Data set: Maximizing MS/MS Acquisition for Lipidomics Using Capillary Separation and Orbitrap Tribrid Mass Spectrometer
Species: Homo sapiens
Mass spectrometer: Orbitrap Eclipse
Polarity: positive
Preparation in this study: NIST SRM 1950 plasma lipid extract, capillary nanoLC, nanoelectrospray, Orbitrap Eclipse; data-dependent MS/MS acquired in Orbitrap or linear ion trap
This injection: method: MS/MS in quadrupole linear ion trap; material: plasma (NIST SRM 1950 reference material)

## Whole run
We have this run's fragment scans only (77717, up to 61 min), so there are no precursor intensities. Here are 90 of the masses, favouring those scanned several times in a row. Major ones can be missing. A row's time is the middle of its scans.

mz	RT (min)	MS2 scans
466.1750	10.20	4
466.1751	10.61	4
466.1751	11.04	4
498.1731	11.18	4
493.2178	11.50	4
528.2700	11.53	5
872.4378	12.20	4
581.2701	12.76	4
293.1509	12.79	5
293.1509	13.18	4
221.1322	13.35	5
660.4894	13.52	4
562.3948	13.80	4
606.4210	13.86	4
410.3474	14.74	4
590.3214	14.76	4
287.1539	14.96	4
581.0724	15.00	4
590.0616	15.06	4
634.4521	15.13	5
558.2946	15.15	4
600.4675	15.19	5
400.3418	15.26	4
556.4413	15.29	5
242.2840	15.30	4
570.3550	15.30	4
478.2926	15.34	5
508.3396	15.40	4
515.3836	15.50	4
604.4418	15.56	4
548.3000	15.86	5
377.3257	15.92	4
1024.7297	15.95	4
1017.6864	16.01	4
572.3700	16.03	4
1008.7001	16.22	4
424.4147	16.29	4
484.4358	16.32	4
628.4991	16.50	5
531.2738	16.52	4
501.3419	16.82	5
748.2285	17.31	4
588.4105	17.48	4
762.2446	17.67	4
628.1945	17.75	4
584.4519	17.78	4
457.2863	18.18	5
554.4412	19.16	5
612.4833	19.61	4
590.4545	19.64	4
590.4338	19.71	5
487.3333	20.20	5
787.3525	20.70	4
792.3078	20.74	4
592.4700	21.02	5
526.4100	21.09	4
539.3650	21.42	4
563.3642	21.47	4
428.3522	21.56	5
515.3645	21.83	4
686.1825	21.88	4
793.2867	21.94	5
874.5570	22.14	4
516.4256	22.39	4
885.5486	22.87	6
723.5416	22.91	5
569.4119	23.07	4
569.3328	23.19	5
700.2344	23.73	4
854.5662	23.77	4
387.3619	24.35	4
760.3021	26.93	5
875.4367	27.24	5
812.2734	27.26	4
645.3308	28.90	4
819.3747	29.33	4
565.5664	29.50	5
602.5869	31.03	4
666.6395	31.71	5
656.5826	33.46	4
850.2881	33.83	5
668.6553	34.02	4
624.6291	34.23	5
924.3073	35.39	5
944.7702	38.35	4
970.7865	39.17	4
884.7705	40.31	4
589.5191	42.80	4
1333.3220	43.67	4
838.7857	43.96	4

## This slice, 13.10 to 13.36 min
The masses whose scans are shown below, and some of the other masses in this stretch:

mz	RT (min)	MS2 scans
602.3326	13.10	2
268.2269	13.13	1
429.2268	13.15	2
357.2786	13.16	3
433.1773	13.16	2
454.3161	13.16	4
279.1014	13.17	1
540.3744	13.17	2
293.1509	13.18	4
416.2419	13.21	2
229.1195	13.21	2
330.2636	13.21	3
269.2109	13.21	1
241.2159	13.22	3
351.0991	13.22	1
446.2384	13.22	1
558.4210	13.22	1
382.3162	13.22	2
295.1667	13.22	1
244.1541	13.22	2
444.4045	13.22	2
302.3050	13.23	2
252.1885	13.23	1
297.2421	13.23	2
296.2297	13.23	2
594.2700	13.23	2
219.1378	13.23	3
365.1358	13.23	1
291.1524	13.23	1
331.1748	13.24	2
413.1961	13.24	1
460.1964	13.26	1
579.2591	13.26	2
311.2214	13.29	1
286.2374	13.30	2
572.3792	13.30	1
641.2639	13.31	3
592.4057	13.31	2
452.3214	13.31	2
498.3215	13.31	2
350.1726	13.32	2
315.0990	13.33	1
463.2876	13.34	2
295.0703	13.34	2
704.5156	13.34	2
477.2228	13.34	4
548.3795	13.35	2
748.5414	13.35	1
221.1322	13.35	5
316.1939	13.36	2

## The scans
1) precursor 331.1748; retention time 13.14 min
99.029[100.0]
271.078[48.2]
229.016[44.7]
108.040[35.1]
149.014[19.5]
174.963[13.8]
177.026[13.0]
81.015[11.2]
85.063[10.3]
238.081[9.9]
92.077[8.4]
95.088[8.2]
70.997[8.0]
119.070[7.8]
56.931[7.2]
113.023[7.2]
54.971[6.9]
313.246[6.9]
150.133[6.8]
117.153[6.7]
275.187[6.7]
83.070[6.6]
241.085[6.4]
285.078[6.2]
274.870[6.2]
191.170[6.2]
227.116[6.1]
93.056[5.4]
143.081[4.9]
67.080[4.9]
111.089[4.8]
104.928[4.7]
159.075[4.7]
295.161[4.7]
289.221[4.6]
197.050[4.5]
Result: No formula scored well. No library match.

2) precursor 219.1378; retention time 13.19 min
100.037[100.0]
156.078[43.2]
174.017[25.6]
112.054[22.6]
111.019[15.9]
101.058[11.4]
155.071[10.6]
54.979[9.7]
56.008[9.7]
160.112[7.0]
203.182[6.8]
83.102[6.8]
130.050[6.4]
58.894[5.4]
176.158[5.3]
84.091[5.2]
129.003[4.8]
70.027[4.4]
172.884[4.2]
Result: No formula scored well. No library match.

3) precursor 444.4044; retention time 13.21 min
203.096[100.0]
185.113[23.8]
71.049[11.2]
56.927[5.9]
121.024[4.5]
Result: Ion formula C26H54NO4+; adduct and structure open. A better scan would help confirm this.

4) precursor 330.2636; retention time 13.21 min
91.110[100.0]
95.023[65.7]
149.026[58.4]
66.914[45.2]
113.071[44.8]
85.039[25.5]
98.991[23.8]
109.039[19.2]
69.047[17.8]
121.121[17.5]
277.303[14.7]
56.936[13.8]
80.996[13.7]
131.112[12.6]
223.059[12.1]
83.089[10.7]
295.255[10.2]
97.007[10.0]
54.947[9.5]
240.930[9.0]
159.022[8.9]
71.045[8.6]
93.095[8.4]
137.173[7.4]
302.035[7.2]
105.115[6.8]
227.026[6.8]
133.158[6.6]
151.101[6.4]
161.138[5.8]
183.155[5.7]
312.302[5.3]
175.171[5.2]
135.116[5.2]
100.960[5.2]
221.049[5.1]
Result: Ion formula probably C18H36NO4+. Some main peaks are unassigned, so the spectrum may be mixed.

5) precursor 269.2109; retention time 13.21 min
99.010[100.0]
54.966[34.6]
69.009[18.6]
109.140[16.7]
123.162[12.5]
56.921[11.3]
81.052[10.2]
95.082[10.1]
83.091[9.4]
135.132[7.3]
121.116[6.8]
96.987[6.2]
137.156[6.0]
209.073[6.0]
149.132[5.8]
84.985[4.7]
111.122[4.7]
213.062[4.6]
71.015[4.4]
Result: Ion formula C16H29O3+; adduct and structure open. A better scan would help confirm this. Some main peaks are unassigned, so the spectrum may be mixed.

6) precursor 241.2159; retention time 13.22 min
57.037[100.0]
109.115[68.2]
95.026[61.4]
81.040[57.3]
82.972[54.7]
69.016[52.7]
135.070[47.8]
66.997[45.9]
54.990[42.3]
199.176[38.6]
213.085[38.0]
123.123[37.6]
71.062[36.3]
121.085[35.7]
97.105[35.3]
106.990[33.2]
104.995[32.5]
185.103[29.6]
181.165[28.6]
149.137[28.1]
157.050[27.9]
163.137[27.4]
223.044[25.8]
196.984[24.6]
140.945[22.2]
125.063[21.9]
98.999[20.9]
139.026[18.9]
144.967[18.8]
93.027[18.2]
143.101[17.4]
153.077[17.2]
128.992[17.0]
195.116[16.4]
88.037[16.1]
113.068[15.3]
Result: Ion formula probably C15H29O2+. A better scan would help confirm this. Some main peaks are unassigned, so the spectrum may be mixed.

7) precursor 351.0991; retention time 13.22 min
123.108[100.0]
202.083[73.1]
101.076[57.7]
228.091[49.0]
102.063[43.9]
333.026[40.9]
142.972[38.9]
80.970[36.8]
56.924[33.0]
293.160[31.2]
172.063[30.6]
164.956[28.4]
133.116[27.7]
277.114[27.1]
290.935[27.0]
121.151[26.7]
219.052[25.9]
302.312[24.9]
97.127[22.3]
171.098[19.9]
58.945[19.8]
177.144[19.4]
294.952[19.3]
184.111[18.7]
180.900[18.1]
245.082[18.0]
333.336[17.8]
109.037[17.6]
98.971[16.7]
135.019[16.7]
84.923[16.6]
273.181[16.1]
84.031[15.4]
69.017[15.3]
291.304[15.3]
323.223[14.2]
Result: No formula scored well. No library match.

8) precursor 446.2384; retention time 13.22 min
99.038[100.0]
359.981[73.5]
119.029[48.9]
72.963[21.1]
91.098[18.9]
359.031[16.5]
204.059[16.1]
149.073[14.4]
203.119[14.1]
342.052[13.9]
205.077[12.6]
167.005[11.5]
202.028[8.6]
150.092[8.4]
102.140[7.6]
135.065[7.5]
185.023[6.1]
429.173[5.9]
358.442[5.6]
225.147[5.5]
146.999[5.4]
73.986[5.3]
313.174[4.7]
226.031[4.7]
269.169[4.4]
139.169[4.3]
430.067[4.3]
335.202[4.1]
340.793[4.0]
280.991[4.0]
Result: Ion formula probably C21H36NO9+. A better scan would help confirm this. Some main peaks are unassigned, so the spectrum may be mixed.

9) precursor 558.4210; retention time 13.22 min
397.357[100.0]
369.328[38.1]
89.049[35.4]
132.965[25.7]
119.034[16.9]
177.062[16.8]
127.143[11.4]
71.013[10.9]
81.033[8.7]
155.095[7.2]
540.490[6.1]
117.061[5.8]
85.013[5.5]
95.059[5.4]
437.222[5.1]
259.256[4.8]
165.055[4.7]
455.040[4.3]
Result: No formula scored well. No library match.

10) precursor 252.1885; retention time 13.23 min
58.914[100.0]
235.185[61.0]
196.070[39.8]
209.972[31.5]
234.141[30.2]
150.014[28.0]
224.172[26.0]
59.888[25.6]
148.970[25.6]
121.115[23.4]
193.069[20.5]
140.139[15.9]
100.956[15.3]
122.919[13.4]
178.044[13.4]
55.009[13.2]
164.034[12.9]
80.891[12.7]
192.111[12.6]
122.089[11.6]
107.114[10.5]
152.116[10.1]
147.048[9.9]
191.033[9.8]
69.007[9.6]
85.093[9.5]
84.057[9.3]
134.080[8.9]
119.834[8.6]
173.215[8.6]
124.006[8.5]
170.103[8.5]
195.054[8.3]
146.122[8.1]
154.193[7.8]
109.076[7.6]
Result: No formula scored well. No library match.

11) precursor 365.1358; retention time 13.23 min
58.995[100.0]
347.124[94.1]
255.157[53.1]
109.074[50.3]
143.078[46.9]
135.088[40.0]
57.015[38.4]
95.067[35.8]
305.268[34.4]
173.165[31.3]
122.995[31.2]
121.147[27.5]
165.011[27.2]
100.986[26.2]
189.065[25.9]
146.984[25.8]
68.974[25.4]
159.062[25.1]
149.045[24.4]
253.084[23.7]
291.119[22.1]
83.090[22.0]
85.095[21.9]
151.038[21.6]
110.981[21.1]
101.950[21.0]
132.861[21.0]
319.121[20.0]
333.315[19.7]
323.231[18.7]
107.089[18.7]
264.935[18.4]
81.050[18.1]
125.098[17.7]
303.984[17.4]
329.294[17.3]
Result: Losses from the precursor: H2O to 347.124. No formula scored well. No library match.

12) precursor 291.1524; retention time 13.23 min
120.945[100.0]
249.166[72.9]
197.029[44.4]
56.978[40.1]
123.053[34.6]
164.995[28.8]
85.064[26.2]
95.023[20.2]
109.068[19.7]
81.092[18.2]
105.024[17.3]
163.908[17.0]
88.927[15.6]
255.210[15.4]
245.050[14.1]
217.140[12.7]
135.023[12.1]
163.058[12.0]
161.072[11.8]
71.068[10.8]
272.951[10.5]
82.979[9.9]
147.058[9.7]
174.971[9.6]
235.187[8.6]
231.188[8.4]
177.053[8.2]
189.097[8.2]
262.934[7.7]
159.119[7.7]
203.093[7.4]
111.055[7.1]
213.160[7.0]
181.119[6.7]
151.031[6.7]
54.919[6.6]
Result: No formula scored well. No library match.

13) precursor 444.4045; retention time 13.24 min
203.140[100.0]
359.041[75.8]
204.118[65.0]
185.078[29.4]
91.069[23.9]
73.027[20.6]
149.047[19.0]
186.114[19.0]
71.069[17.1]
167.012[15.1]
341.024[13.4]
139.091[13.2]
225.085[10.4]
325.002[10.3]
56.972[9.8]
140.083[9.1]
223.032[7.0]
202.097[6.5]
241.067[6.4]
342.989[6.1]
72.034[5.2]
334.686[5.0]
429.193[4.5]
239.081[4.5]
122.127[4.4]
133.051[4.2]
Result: Ion formula C26H54NO4+; adduct and structure open. A better scan would help confirm this. Some main peaks are unassigned, so the spectrum may be mixed.

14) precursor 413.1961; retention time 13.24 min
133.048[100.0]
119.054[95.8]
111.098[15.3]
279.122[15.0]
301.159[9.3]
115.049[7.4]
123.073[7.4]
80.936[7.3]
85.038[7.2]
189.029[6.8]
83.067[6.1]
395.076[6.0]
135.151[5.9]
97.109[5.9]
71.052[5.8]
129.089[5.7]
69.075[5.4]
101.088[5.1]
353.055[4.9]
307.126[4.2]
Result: Ion formula C24H29O6+; adduct and structure open. A better scan would help confirm this.

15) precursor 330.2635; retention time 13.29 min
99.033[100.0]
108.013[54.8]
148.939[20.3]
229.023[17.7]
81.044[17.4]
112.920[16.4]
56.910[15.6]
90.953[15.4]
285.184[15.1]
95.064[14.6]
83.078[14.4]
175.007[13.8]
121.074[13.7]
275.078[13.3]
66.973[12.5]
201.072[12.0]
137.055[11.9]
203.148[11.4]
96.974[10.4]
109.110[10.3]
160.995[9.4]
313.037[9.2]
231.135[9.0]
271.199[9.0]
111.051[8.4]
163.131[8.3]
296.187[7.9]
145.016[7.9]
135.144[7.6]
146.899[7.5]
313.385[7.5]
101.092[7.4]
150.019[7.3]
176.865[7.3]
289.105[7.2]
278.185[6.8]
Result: Ion formula probably C18H36NO4+. A better scan would help confirm this. Some main peaks are unassigned, so the spectrum may be mixed.

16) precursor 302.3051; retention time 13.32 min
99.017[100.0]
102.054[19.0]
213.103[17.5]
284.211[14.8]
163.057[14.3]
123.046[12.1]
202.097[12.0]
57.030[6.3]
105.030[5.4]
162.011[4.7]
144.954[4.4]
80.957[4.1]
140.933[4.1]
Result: Ion formula probably C18H40NO2+. Some main peaks are unassigned, so the spectrum may be mixed.

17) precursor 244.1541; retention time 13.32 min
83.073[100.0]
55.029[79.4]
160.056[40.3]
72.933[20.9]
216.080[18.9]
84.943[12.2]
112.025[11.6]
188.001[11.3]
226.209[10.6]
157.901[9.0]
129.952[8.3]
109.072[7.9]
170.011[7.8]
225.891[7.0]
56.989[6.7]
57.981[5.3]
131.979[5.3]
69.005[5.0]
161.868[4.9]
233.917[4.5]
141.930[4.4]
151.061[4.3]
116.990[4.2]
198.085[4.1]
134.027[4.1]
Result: Ion formula probably C12H22NO4+. Some main peaks are unassigned, so the spectrum may be mixed.

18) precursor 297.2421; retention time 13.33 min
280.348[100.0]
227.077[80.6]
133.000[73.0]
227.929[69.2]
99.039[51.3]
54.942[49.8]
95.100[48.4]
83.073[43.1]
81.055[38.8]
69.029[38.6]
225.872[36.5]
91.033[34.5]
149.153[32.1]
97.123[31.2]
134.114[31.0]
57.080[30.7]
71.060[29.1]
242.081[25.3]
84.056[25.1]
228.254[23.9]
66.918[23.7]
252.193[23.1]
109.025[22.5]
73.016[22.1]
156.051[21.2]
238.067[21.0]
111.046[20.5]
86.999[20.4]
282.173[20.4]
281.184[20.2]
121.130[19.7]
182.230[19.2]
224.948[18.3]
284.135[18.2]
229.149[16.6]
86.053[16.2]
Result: No formula scored well. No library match.

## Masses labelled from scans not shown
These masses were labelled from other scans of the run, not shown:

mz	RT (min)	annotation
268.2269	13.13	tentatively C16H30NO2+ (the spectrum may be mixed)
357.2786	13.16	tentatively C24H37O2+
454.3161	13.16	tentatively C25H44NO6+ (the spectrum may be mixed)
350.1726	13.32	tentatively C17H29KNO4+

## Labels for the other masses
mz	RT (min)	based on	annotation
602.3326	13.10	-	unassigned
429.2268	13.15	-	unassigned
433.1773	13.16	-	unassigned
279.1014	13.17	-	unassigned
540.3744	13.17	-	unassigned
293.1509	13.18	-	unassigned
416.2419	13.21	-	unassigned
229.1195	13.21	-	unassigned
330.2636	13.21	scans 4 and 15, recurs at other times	tentatively C18H36NO4+ (the spectrum may be mixed) (perhaps background, or a peak's tail)
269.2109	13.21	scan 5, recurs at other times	probably C16H29O3+ (the spectrum may be mixed) (perhaps background, or a peak's tail)
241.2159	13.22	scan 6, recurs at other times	tentatively C15H29O2+ (the spectrum may be mixed) (perhaps background, or a peak's tail)
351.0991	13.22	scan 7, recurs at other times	unassigned (perhaps background, or a peak's tail)
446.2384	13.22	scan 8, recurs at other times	tentatively C21H36NO9+ (the spectrum may be mixed) (perhaps background, or a peak's tail)
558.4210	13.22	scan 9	unassigned
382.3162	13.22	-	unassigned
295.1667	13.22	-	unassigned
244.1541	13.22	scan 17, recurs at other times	tentatively C12H22NO4+ (the spectrum may be mixed) (perhaps background, or a peak's tail)
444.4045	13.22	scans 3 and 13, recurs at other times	probably C26H54NO4+ (perhaps background, or a peak's tail)
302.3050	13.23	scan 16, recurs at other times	tentatively C18H40NO2+ (the spectrum may be mixed) (perhaps background, or a peak's tail)
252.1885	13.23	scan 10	unassigned
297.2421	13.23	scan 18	unassigned
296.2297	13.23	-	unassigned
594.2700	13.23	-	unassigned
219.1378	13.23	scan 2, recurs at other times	unassigned (perhaps background, or a peak's tail)
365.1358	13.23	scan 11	unassigned
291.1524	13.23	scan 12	unassigned
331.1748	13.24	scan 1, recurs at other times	unassigned (perhaps background, or a peak's tail)
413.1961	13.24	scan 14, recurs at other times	probably C24H29O6+ (perhaps background, or a peak's tail)
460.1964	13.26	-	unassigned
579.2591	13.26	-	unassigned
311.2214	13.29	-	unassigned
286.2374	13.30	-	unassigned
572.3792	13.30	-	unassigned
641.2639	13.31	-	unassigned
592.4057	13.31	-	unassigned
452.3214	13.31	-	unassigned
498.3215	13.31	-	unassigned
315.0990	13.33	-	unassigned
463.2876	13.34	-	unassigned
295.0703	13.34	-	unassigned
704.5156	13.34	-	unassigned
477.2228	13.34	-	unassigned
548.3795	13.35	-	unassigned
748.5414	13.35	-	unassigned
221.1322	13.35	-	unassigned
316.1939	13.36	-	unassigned